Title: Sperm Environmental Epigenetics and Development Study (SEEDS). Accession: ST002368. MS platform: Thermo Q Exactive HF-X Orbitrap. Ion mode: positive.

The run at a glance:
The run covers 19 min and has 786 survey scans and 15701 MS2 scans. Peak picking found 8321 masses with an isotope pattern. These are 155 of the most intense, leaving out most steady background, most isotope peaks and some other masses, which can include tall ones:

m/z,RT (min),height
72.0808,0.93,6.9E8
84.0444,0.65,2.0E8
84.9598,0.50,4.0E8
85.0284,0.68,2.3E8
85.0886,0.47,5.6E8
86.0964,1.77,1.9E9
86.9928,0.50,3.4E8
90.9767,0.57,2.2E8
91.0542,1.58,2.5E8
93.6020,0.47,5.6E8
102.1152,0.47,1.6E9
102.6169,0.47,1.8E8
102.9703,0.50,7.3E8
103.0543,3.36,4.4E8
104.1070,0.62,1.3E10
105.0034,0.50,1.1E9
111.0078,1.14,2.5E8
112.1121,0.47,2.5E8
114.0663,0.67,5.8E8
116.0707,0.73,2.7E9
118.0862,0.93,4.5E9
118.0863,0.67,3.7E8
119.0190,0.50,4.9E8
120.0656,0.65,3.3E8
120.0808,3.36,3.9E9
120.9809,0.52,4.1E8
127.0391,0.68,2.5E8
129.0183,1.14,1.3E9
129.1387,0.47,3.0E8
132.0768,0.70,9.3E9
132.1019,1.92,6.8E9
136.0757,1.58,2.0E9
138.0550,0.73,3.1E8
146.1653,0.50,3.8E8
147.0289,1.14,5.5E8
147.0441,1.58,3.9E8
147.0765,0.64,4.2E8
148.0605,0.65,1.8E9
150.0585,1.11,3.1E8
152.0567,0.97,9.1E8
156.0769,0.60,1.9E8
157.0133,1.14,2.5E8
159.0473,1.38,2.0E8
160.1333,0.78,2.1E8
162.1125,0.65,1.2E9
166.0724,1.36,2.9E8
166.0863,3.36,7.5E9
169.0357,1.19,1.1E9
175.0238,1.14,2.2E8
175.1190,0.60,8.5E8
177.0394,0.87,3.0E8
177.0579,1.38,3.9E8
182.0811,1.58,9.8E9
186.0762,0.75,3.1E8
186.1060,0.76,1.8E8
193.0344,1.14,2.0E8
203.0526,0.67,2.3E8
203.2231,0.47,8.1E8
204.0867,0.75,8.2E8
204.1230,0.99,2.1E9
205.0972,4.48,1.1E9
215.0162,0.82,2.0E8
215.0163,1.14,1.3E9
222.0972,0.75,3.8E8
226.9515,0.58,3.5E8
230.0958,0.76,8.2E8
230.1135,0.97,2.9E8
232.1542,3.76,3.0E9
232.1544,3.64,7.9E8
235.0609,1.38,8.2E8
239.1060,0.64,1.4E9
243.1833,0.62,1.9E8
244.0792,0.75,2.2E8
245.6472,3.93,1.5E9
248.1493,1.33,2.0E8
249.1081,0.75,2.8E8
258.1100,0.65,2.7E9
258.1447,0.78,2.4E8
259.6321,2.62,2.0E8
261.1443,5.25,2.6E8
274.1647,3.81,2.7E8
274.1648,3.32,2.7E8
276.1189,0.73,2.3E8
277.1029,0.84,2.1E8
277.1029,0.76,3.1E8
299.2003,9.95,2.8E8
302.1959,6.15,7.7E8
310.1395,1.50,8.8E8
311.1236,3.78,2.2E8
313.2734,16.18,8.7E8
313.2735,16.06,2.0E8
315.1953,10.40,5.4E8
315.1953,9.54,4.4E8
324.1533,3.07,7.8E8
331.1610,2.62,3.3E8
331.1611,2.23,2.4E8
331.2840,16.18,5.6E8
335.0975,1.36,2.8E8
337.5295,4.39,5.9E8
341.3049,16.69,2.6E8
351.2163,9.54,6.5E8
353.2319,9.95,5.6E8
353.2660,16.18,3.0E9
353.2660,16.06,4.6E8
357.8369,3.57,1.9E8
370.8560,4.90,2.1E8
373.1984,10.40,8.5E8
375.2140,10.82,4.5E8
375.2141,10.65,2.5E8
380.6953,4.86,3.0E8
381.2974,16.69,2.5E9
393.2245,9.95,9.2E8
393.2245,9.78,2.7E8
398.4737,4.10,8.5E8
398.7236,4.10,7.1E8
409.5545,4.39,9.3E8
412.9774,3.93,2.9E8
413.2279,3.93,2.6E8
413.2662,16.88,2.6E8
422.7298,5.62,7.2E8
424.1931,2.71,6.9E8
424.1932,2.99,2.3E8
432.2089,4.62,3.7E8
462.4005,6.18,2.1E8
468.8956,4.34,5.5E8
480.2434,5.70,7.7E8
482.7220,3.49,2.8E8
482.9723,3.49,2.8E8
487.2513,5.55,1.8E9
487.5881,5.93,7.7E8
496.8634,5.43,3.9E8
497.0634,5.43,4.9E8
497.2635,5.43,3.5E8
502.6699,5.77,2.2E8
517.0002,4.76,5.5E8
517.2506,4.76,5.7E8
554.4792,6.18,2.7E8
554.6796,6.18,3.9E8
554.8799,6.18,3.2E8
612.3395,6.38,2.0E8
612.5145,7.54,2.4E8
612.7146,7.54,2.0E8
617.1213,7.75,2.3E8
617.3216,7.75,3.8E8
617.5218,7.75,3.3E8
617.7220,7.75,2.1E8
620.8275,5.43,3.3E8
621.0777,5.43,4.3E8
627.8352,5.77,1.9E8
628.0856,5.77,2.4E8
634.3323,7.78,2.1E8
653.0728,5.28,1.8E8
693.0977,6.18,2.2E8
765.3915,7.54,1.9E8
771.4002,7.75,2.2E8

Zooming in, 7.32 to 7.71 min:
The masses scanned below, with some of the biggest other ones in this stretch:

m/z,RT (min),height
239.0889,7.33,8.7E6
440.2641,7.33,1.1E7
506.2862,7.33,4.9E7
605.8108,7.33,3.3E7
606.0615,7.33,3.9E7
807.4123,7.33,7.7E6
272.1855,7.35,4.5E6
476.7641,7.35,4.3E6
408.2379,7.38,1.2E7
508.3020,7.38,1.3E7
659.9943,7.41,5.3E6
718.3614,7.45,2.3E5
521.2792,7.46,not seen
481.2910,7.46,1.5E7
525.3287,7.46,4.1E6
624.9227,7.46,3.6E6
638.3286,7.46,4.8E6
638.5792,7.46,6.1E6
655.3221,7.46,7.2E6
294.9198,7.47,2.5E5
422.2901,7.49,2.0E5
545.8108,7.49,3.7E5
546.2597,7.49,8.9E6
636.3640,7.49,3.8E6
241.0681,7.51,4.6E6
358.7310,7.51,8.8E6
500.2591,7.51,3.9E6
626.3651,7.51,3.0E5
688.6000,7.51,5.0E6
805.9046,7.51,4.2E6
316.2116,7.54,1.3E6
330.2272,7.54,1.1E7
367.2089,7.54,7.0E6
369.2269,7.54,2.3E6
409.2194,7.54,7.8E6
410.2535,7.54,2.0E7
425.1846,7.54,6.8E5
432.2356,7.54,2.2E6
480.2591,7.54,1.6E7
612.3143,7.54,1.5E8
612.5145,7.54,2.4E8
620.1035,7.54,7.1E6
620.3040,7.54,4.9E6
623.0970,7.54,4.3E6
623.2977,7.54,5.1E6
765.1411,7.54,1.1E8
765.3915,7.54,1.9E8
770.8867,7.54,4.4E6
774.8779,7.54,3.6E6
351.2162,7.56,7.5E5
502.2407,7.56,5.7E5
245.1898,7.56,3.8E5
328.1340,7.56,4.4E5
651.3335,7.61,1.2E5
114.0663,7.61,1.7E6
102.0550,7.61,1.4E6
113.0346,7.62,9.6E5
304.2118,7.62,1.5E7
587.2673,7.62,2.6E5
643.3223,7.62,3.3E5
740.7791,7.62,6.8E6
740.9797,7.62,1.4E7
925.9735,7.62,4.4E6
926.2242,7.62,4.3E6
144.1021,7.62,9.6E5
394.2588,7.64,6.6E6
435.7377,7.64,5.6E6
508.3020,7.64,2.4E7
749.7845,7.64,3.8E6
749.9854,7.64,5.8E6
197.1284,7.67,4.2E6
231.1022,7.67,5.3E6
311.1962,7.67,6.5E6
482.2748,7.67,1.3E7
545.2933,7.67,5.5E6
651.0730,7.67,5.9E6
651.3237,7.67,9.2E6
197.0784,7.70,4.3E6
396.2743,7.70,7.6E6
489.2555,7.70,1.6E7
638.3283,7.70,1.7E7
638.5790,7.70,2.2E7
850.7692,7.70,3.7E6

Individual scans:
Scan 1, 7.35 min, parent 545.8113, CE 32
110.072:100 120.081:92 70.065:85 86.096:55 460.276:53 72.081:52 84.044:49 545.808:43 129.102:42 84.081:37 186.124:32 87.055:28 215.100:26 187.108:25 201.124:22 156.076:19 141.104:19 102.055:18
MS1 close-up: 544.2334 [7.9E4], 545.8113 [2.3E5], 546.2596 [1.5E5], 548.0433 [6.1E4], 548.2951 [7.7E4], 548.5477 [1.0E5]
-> Low-mass fragments fit 156.076 C6H10N3O2+, 120.081 C8H10N+, 110.072 C5H8N3+, 102.055 C4H8NO2+, 87.055 C3H7N2O+, 86.096 C5H12N+, 84.081 C5H10N+, 84.044 C4H6NO+, 72.081 C4H10N+, 70.065 C4H8N+. Commonly read as 120.081 (phenylalanine immonium), 110.072 (histidine immonium), 86.096 (leucine or isoleucine immonium), though other structures fit.

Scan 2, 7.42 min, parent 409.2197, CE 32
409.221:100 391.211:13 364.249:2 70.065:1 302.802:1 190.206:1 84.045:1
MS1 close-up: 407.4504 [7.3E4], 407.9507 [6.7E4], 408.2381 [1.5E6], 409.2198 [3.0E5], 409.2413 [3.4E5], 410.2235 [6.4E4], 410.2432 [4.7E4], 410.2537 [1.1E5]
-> Ion formula C20H34NaO7+; adduct and structure open. This scan alone may not settle the call. The spectrum may be mixed.

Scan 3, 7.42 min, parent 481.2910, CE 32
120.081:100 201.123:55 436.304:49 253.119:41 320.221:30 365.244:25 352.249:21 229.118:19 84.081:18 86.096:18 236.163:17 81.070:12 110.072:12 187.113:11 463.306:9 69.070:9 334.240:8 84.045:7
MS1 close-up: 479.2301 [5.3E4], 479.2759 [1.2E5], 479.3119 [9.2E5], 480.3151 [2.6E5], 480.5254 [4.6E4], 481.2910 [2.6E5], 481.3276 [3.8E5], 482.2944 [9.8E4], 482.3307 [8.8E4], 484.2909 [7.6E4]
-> Ion formula probably C25H41N2O7+. This scan alone may not settle the call. The spectrum may be mixed.
Annotated peaks: 69.070 C5H9+ | 81.070 C6H9+ | 84.045 C4H6NO+ | 84.081 C5H10N+ | 86.096 C5H12N+ | 120.081 C8H10N+ | 201.123 C9H17N2O3+ | 229.118 C10H17N2O4+ | 253.119 C12H17N2O4+ | 352.249 C20H34NO4+ | 365.244 C20H33N2O4+

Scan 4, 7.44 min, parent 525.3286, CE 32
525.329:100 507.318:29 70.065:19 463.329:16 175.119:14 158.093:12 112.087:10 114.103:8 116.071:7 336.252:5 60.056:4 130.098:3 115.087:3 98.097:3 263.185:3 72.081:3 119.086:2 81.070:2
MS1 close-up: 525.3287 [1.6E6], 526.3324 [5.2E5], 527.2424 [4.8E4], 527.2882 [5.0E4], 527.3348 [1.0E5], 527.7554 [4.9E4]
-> C26H45N4O7+; most likely C26H44N4O7 as [M+H]+. No structure assigned.
Annotated peaks: 70.065 C4H8N+ | 72.081 C4H10N+ | 81.070 C6H9+ | 98.097 C6H12N+ | 112.087 C5H10N3+ | 114.103 C5H12N3+ | 115.087 C5H11N2O+ | 116.071 C5H10NO2+ | 119.086 C9H11+ | 130.098 C5H12N3O+ | 158.093 C6H12N3O2+ | 175.119 C6H15N4O2+ | 263.185 C13H27O5+ | 463.329 C25H43N4O4+ (loss of CH2O3) | 507.318 C26H43N4O6+ (loss of H2O) | 525.329 C26H45N4O7+ (precursor)

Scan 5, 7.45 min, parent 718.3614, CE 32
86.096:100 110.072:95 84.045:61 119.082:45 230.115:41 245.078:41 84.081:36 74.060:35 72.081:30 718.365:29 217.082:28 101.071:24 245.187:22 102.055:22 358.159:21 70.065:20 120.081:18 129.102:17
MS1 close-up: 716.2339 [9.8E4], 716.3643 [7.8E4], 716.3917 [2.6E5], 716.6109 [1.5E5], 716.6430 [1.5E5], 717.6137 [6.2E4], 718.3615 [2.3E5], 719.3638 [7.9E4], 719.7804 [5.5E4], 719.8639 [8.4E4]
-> C30H52N7O13+; most likely C30H51N7O13 as [M+H]+. No structure assigned. Class: Carboxylic acids and derivatives. This scan alone may not settle the call.
Annotated peaks: 70.065 C4H8N+ | 72.081 C4H10N+ | 74.060 C3H8NO+ | 84.045 C4H6NO+ | 84.081 C5H10N+ | 86.096 C5H12N+ | 101.071 C4H9N2O+ | 102.055 C4H8NO2+ | 110.072 C5H8N3+ | 119.082 C4H11N2O2+ | 120.081 C8H10N+ | 129.102 C6H13N2O+ | 217.082 C8H13N2O5+ | 245.078 C10H9N6O2+ | 245.187 C12H25N2O3+ | 718.365 C30H52N7O13+ (precursor)

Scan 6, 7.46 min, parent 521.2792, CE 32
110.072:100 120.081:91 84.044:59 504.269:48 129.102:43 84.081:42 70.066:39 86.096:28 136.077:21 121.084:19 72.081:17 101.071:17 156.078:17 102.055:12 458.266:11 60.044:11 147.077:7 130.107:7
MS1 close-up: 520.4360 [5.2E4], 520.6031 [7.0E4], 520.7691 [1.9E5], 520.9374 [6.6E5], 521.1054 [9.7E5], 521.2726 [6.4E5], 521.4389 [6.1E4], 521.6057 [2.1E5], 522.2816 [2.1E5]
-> Low-mass fragments fit 147.077 C5H11N2O3+, 129.102 C6H13N2O+, 120.081 C8H10N+, 110.072 C5H8N3+, 102.055 C4H8NO2+, 101.071 C4H9N2O+, 86.096 C5H12N+, 84.081 C5H10N+, 84.044 C4H6NO+, 72.081 C4H10N+, 70.066 C4H8N+, 60.044 C2H6NO+. Commonly read as 120.081 (phenylalanine immonium), 110.072 (histidine immonium), 86.096 (leucine or isoleucine immonium), though other structures fit. Ranked ion formulas (unconfirmed): C26H41N4O5S+, score 0.08.

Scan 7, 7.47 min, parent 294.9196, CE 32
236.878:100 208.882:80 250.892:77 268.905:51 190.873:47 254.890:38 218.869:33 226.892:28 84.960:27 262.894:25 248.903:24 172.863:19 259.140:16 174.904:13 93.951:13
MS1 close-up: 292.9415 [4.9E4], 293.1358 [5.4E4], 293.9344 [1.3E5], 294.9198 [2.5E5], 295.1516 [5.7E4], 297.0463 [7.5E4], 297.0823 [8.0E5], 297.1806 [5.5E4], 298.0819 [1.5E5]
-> Likely inorganic or metal-containing ion.

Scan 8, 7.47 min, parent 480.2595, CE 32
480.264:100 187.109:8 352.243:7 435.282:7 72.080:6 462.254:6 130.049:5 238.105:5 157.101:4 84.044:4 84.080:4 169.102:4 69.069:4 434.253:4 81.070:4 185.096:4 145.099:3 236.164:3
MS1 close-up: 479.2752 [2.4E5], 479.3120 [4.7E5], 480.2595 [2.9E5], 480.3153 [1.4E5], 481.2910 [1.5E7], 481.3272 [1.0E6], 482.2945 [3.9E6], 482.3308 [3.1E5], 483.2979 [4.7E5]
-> Low-mass fragments fit 169.102 C13H13+, 84.080 C5H10N+, 84.044 C4H6NO+, 81.070 C6H9+, 72.080 C4H10N+, 69.069 C5H9+. Commonly read as 84.080 (lysine or pipecolate immonium), 84.044 (glutamate or glutamine fragment), though other structures fit.

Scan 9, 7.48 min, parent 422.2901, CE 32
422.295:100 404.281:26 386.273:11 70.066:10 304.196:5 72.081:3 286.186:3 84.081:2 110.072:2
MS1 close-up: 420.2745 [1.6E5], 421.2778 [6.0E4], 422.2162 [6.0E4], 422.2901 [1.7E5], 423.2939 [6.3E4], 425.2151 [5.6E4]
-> Low-mass fragments fit 84.081 C5H10N+, 72.081 C4H10N+, 70.066 C4H8N+. Commonly read as 70.066 (proline immonium), though other structures fit.

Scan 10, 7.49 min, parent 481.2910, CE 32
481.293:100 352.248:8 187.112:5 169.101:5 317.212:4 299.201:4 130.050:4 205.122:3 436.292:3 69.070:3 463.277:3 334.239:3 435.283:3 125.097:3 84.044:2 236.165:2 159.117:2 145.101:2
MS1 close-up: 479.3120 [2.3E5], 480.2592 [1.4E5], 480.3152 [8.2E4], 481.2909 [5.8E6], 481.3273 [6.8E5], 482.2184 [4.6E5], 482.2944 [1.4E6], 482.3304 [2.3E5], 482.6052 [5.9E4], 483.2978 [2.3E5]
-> Ion formula C25H41N2O7+; adduct and structure open.
Annotated peaks: 69.070 C5H9+ | 84.044 C4H6NO+ | 125.097 C8H13O+ | 130.050 C5H8NO3+ | 145.101 C11H13+ | 159.117 C12H15+ | 169.101 C13H13+ | 187.112 C13H15O+ | 205.122 C13H17O2+ | 236.165 C14H22NO2+ | 299.201 C20H27O2+ | 317.212 C20H29O3+ | 334.239 C20H32NO3+ | 352.248 C20H34NO4+ | 481.293 C25H41N2O7+ (precursor)

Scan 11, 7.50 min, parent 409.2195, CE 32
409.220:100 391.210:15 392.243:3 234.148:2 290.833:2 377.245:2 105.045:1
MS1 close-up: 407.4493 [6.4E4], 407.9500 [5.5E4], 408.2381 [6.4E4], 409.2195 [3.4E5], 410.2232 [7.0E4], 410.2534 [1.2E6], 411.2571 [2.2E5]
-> C20H34NaO7+; most likely C20H34O7 as [M+Na]+. No structure assigned. This scan alone may not settle the call.
Annotated peaks: 391.210 C20H32NaO6+ (loss of H2O) | 409.220 C20H34NaO7+ (precursor)
Possible structures for C20H34O7 [M+Na]+ (probability): Rhodojaponin VI, CC1(O)CC23CC(O)C4(O)C(C(O)C(O)C4(C)C)C(C)(O)C2CCC1C3O: 10% | CC(O)CCCC(O)C=CC1C(O)CC(O)C1CC(=O)CCCCC(=O)O: 9% | Kalmitoxin I, CC1(O)CC23C(O)C1CCC2C(C)(O)C1CC(O)C(C)(C)C1(O)C(O)C3O: 4% | not listed: 77%

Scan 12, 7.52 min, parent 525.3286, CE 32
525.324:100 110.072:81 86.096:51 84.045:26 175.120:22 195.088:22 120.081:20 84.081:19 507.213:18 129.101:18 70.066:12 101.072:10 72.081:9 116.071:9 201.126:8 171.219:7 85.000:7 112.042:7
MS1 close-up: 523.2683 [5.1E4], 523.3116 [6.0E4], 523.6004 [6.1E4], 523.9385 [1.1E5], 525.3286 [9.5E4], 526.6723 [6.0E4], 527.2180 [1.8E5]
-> Low-mass fragments fit 120.081 C8H10N+, 116.071 C5H10NO2+, 110.072 C5H8N3+, 86.096 C5H12N+, 84.081 C5H10N+, 84.045 C4H6NO+, 72.081 C4H10N+, 70.066 C4H8N+. Commonly read as 120.081 (phenylalanine immonium), 110.072 (histidine immonium), 86.096 (leucine or isoleucine immonium), though other structures fit. Ranked ion formulas (unconfirmed): C26H45N4O7+, score 0.20.

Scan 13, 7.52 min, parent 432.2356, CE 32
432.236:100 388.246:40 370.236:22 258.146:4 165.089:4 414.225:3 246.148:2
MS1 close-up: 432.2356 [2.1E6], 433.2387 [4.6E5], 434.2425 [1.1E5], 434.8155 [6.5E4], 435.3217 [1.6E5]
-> C22H35NNaO6+; most likely C22H35NO6 as [M+Na]+. No structure assigned.
Annotated peaks: 165.089 C8H14NaO2+ | 258.146 C14H21NNaO2+ | 370.236 C21H33NNaO3+ (loss of CH2O3) | 388.246 C21H35NNaO4+ (loss of CO2) | 414.225 C22H33NNaO5+ (loss of H2O) | 432.236 C22H35NNaO6+ (precursor)

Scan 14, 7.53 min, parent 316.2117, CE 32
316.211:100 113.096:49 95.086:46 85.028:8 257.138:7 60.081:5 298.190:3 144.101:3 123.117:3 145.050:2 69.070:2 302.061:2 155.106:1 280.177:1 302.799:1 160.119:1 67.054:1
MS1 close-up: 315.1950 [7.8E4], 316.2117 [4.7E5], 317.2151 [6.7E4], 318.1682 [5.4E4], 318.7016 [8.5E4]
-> C16H30NO5+; most likely C16H29NO5 as [M+H]+. No structure assigned.
Annotated peaks: 60.081 C3H10N+ | 85.028 C4H5O2+ | 95.086 C7H11+ | 113.096 C7H13O+ | 123.117 C9H15+ | 144.101 C7H14NO2+ | 145.050 C6H9O4+ | 257.138 C13H21O5+ (loss of C3H9N) | 316.211 C16H30NO5+ (precursor)

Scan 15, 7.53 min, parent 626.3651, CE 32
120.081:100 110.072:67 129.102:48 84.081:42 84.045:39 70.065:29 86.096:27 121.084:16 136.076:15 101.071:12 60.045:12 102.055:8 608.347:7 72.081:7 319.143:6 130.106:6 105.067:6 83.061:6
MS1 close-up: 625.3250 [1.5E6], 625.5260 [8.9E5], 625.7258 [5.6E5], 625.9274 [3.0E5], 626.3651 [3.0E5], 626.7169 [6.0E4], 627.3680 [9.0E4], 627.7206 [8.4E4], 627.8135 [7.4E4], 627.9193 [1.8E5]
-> Low-mass fragments fit 136.076 C8H10NO+, 129.102 C6H13N2O+, 120.081 C8H10N+, 110.072 C5H8N3+, 102.055 C4H8NO2+, 101.071 C4H9N2O+, 86.096 C5H12N+, 84.081 C5H10N+, 84.045 C4H6NO+, 83.061 C4H7N2+, 72.081 C4H10N+, 70.065 C4H8N+, 60.045 C2H6NO+. Commonly read as 120.081 (phenylalanine immonium), 110.072 (histidine immonium), 86.096 (leucine or isoleucine immonium), though other structures fit. Ranked ion formulas (unconfirmed): C31H52N3O10+, score 0.11. The spectrum may be mixed.

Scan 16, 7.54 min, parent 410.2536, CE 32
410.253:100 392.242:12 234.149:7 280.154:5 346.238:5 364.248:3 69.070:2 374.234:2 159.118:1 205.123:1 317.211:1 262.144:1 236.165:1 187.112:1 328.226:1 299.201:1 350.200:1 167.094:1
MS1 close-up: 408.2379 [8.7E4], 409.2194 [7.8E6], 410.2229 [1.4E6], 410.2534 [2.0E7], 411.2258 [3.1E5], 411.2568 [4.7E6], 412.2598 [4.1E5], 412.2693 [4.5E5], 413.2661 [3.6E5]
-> Elutes with scan 13, and the two masses fit one molecule, C22H35NO6, as [M+Na]+ there and [M+H]+ here. So this ion is probably C22H36NO6+.
Annotated peaks: 69.070 C5H9+ | 159.118 C12H15+ | 187.112 C13H15O+ | 205.123 C13H17O2+ | 234.149 C14H20NO2+ | 236.165 C14H22NO2+ | 262.144 C15H20NO3+ | 280.154 C15H22NO4+ | 299.201 C20H27O2+ | 317.211 C20H29O3+ (loss of C2H7NO3) | 346.238 C21H32NO3+ (loss of CH2O2 + H2O) | 364.248 C21H34NO4+ (loss of CH2O2) | 374.234 C22H32NO4+ (loss of 2 H2O) | 410.253 C22H36NO6+ (precursor)

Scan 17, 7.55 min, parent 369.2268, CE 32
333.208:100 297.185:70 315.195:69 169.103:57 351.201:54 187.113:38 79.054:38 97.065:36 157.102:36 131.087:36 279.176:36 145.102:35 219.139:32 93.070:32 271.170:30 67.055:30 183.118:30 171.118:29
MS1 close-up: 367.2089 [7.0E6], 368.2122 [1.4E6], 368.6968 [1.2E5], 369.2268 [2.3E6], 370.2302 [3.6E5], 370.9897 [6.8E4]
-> C20H33O6+; most likely C20H32O6 as [M+H]+. No structure assigned.
Annotated peaks: 67.055 C5H7+ | 79.054 C6H7+ | 93.070 C7H9+ | 97.065 C6H9O+ | 131.087 C10H11+ | 145.102 C11H13+ | 157.102 C12H13+ | 183.118 C14H15+ | 187.113 C13H15O+ | 219.139 C14H19O2+ | 271.170 C18H23O2+ | 279.176 C20H23O+ | 297.185 C20H25O2+ | 315.195 C20H27O3+ (loss of 3 H2O)

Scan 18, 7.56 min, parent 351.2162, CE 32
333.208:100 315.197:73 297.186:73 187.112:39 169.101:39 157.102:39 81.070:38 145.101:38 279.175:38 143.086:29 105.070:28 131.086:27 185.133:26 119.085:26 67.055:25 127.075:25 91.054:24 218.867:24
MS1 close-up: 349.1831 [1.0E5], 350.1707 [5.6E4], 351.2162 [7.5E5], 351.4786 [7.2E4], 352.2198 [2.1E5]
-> Low-mass fragments fit 145.101 C11H13+, 143.086 C11H11+, 131.086 C10H11+, 127.075 C7H11O2+, 119.085 C9H11+, 105.070 C8H9+, 91.054 C7H7+, 81.070 C6H9+, 67.055 C5H7+. Commonly read as 91.054 (benzyl or tropylium), though other structures fit.

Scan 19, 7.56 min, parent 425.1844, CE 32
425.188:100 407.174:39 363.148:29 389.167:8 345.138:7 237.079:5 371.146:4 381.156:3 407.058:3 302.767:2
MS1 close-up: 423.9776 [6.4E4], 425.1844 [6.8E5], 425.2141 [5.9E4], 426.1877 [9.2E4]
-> Neutral losses: H2O to 407.174. Ranked ion formulas (unconfirmed): C18H33O9S+, score 0.13.

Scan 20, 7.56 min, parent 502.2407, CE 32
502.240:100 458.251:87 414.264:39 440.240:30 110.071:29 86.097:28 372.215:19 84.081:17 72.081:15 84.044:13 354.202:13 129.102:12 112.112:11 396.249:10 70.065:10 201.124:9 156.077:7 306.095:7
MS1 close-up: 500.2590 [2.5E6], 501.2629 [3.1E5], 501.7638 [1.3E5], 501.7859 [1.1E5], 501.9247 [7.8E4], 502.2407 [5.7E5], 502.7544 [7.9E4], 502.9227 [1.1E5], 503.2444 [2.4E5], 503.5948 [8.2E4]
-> C25H37NNaO8+; most likely C25H37NO8 as [M+Na]+. No structure assigned.
Annotated peaks: 70.065 C4H8N+ | 72.081 C4H10N+ | 84.044 C4H6NO+ | 84.081 C5H10N+ | 86.097 C5H12N+ | 112.112 C7H14N+ | 201.124 C12H18NaO+ | 306.095 C13H17NNaO6+ | 372.215 C20H31NNaO4+ | 440.240 C24H35NNaO5+ (loss of CH2O3) | 458.251 C24H37NNaO6+ (loss of CO2) | 502.240 C25H37NNaO8+ (precursor)

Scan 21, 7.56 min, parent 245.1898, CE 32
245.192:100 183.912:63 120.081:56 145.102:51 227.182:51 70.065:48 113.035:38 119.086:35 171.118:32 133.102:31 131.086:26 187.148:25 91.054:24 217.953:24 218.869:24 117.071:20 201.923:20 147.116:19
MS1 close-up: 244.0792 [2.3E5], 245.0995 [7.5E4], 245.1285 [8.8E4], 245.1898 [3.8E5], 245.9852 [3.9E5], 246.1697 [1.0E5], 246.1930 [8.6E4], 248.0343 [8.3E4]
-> Low-mass fragments fit 133.102 C10H13+, 131.086 C10H11+, 119.086 C9H11+, 91.054 C7H7+. Commonly read as 91.054 (benzyl or tropylium), though other structures fit.

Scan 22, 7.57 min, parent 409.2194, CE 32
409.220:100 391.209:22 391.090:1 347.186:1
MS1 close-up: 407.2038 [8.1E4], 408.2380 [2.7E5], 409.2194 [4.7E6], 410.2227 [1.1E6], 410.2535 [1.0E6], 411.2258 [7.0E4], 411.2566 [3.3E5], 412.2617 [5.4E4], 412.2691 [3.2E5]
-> C20H34NaO7+; most likely C20H34O7 as [M+Na]+. No structure assigned. This scan alone may not settle the call.
Annotated peaks: 391.209 C20H32NaO6+ (loss of H2O) | 409.220 C20H34NaO7+ (precursor)
Possible structures for C20H34O7 [M+Na]+ (probability): Rhodojaponin VI, CC1(O)CC23CC(O)C4(O)C(C(O)C(O)C4(C)C)C(C)(O)C2CCC1C3O: 10% | CC(O)CCCC(O)C=CC1C(O)CC(O)C1CC(=O)CCCCC(=O)O: 9% | Kalmitoxin I, CC1(O)CC23C(O)C1CCC2C(C)(O)C1CC(O)C(C)(C)C1(O)C(O)C3O: 4% | not listed: 77%

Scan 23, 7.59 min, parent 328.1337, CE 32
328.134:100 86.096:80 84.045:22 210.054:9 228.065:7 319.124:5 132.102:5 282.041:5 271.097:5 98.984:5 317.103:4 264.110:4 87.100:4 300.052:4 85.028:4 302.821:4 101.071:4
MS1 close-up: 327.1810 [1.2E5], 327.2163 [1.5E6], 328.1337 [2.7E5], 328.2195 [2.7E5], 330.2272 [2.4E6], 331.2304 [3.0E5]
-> Low-mass fragments fit 132.102 C6H14NO2+, 86.096 C5H12N+, 84.045 C4H6NO+. Commonly read as 86.096 (leucine or isoleucine immonium), 84.045 (glutamate or glutamine fragment), though other structures fit. Ranked ion formulas (unconfirmed): C22H18NO2+, score 0.31.

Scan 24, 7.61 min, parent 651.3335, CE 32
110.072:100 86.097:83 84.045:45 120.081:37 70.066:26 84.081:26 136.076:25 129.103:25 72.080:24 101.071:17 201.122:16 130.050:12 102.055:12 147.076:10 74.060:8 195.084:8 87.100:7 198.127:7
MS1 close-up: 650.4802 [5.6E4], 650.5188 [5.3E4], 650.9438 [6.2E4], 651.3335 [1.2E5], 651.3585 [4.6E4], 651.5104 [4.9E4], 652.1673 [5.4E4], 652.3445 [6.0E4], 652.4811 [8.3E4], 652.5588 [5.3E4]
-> Low-mass fragments fit 136.076 C8H10NO+, 130.050 C5H8NO3+, 129.103 C6H13N2O+, 120.081 C8H10N+, 110.072 C5H8N3+, 102.055 C4H8NO2+, 101.071 C4H9N2O+, 86.097 C5H12N+, 84.081 C5H10N+, 84.045 C4H6NO+, 74.060 C3H8NO+, 72.080 C4H10N+, 70.066 C4H8N+. Commonly read as 136.076 (tyrosine immonium), 120.081 (phenylalanine immonium), 110.072 (histidine immonium), though other structures fit. The spectrum may be mixed.

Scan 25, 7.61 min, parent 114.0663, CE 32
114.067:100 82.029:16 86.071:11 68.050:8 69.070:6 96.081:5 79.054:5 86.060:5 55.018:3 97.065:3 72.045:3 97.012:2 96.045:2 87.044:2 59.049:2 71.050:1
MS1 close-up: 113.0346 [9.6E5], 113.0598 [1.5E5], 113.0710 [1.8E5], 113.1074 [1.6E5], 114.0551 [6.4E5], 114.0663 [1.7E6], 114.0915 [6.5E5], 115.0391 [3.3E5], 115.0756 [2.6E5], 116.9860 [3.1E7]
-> Ion formula C4H8N3O+; adduct and structure open.

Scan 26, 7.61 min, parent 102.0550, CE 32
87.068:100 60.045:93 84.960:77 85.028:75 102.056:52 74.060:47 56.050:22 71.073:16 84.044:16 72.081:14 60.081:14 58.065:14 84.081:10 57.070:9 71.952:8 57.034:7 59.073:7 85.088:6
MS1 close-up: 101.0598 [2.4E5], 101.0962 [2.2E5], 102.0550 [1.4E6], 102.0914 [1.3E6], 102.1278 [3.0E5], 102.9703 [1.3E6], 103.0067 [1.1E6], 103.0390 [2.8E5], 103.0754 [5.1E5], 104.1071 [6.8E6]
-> Ion formula C4H8NO2+; adduct and structure open. The spectrum may be mixed.
Annotated peaks: 56.050 C3H6N+ (loss of CH2O2) | 57.034 C3H5O+ (loss of CH3NO) | 58.065 C3H8N+ (loss of CO2) | 60.045 C2H6NO+ (loss of C2H2O) | 74.060 C3H8NO+ (loss of CO) | 84.044 C4H6NO+ (loss of H2O) | 85.028 C4H5O2+ (loss of NH3) | 102.056 C4H8NO2+ (precursor)

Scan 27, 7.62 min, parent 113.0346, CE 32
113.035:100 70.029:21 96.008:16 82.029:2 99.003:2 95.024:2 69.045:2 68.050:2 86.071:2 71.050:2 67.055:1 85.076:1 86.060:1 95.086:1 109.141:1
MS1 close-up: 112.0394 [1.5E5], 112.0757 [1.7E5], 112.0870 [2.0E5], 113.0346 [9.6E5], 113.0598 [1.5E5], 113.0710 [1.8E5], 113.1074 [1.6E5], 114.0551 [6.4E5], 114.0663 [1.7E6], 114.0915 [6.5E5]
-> Likely Uracil, O=c1cc[nH]c(=O)[nH]1 or a close isomer (C4H4N2O2, [M+H]+).
Annotated peaks: 69.045 C3H5N2+ (loss of CO2) | 70.029 C3H4NO+ (loss of HNCO) | 95.024 C4H3N2O+ (loss of H2O) | 96.008 C4H2NO2+ (loss of NH3) | 113.035 C4H5N2O2+ (precursor)
Possible structures for C4H4N2O2 [M+H]+ (probability): Uracil, O=c1cc[nH]c(=O)[nH]1: 39% | not listed: 61%

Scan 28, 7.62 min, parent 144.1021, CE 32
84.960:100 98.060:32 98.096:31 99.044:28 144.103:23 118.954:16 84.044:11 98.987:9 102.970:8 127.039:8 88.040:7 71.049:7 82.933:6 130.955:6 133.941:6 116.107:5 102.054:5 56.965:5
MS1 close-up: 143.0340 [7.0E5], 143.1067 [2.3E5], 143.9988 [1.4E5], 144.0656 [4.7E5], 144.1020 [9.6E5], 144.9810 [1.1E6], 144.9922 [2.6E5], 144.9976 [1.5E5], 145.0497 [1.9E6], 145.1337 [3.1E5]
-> Ion formula C7H14NO2+; adduct and structure open. May be an in-source fragment.

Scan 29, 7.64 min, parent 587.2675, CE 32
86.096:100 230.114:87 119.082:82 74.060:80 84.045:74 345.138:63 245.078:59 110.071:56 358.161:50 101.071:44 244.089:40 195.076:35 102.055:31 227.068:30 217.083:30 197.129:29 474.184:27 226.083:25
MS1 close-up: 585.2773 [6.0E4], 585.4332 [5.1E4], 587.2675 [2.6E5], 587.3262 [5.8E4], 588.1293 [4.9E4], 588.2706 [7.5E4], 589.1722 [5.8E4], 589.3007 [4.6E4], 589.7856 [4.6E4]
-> Low-mass fragments fit 119.082 C4H11N2O2+, 110.071 C5H8N3+, 102.055 C4H8NO2+, 101.071 C4H9N2O+, 86.096 C5H12N+, 84.045 C4H6NO+, 74.060 C3H8NO+. Commonly read as 110.071 (histidine immonium), 86.096 (leucine or isoleucine immonium), 84.045 (glutamate or glutamine fragment), though other structures fit.

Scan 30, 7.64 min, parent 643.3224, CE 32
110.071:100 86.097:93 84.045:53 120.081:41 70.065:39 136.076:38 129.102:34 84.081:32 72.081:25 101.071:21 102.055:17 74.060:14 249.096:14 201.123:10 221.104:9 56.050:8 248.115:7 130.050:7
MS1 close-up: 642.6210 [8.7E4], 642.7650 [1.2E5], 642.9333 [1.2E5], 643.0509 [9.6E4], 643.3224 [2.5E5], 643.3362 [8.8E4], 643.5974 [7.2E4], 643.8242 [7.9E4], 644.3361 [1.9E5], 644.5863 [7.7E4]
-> Low-mass fragments fit 136.076 C8H10NO+, 130.050 C5H8NO3+, 129.102 C6H13N2O+, 120.081 C8H10N+, 110.071 C5H8N3+, 102.055 C4H8NO2+, 101.071 C4H9N2O+, 86.097 C5H12N+, 84.081 C5H10N+, 84.045 C4H6NO+, 74.060 C3H8NO+, 72.081 C4H10N+, 70.065 C4H8N+, 56.050 C3H6N+. Commonly read as 136.076 (tyrosine immonium), 120.081 (phenylalanine immonium), 110.071 (histidine immonium), though other structures fit. The spectrum may be mixed.

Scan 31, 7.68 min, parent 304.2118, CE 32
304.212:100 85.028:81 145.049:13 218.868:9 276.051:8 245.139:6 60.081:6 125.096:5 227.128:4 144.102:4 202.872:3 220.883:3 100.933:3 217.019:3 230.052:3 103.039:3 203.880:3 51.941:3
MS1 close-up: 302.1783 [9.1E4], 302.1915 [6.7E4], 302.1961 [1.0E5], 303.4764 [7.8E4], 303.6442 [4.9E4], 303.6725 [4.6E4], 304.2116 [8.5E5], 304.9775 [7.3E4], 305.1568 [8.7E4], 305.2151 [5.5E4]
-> CAR 8:0;O, C15H29NO5, [M+H]+; acylcarnitine by its class-specific fragments.
Annotated peaks: 60.081 C3H10N+ | 85.028 C4H5O2+ | 125.096 C8H13O+ | 144.102 C7H14NO2+ | 145.049 C6H9O4+ | 227.128 C12H19O4+ | 245.139 C12H21O5+ (loss of C3H9N) | 304.212 C15H30NO5+ (precursor)

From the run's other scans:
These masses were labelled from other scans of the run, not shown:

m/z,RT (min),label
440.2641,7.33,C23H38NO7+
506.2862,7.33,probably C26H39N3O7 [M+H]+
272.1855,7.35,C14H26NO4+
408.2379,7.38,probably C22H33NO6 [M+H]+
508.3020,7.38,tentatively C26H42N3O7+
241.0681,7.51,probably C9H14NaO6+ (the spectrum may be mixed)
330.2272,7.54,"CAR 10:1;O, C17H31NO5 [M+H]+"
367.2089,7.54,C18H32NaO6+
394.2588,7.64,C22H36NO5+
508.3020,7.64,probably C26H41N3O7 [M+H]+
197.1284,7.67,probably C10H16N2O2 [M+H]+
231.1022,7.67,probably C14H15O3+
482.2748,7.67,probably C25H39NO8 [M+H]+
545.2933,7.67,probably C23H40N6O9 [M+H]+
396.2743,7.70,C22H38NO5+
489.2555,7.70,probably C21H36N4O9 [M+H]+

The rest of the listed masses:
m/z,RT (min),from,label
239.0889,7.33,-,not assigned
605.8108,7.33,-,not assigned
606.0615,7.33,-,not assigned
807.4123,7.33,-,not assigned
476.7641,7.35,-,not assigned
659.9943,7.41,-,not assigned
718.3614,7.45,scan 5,probably C30H51N7O13 [M+H]+
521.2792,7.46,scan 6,not assigned
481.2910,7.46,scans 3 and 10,tentatively C25H41N2O7+ (the spectrum may be mixed)
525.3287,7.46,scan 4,probably C26H44N4O7 [M+H]+
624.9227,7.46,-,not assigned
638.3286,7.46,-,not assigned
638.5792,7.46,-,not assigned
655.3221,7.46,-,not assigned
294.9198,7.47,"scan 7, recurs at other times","probably an inorganic or metal-containing ion (perhaps background, or a peak's tail)"
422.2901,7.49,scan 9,not assigned
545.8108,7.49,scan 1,not assigned
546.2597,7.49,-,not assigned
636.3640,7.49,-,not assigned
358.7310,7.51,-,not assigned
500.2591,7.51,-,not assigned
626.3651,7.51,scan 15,not assigned
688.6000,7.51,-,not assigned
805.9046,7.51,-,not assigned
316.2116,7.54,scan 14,probably C16H29NO5 [M+H]+
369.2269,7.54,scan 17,probably C20H32O6 [M+H]+
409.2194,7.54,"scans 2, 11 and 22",probably C20H34O7 [M+Na]+
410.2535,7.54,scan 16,probably C22H35NO6 [M+H]+
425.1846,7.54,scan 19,not assigned
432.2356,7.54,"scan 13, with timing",probably [M+Na]+ of the molecule that gives 410.2535 (C22H35NO6)
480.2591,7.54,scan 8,not assigned
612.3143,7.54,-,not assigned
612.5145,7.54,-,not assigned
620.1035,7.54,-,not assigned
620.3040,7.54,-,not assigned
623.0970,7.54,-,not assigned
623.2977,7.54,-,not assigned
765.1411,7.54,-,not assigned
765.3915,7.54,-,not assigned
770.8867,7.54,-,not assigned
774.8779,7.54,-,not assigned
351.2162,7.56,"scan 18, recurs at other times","not assigned (perhaps background, or a peak's tail)"
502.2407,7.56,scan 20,probably C25H37NO8 [M+Na]+
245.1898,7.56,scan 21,not assigned
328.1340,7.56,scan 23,not assigned
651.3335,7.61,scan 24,not assigned
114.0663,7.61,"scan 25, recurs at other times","probably C4H8N3O+ (perhaps background, or a peak's tail)"
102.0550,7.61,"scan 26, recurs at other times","C4H8NO2+ (the spectrum may be mixed) (perhaps background, or a peak's tail)"
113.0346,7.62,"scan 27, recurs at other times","likely Uracil or an isomer, C4H4N2O2 [M+H]+ (perhaps background, or a peak's tail)"
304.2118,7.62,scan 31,"CAR 8:0;O, C15H29NO5 [M+H]+"
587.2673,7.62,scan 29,not assigned
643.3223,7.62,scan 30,not assigned
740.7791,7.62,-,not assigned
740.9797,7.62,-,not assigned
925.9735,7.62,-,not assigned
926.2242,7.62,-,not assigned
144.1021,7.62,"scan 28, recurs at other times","probably C7H14NO2+ (perhaps background, or a peak's tail)"
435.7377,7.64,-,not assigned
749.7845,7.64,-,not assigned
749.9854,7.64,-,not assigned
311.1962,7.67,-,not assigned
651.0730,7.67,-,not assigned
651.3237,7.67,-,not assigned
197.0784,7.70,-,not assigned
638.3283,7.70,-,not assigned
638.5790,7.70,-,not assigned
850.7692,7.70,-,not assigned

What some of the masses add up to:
- At 7.54 min, 2 masses probably come from one molecule, C22H35NO6: 410.2535 [M+H]+ and 432.2356 [M+Na]+.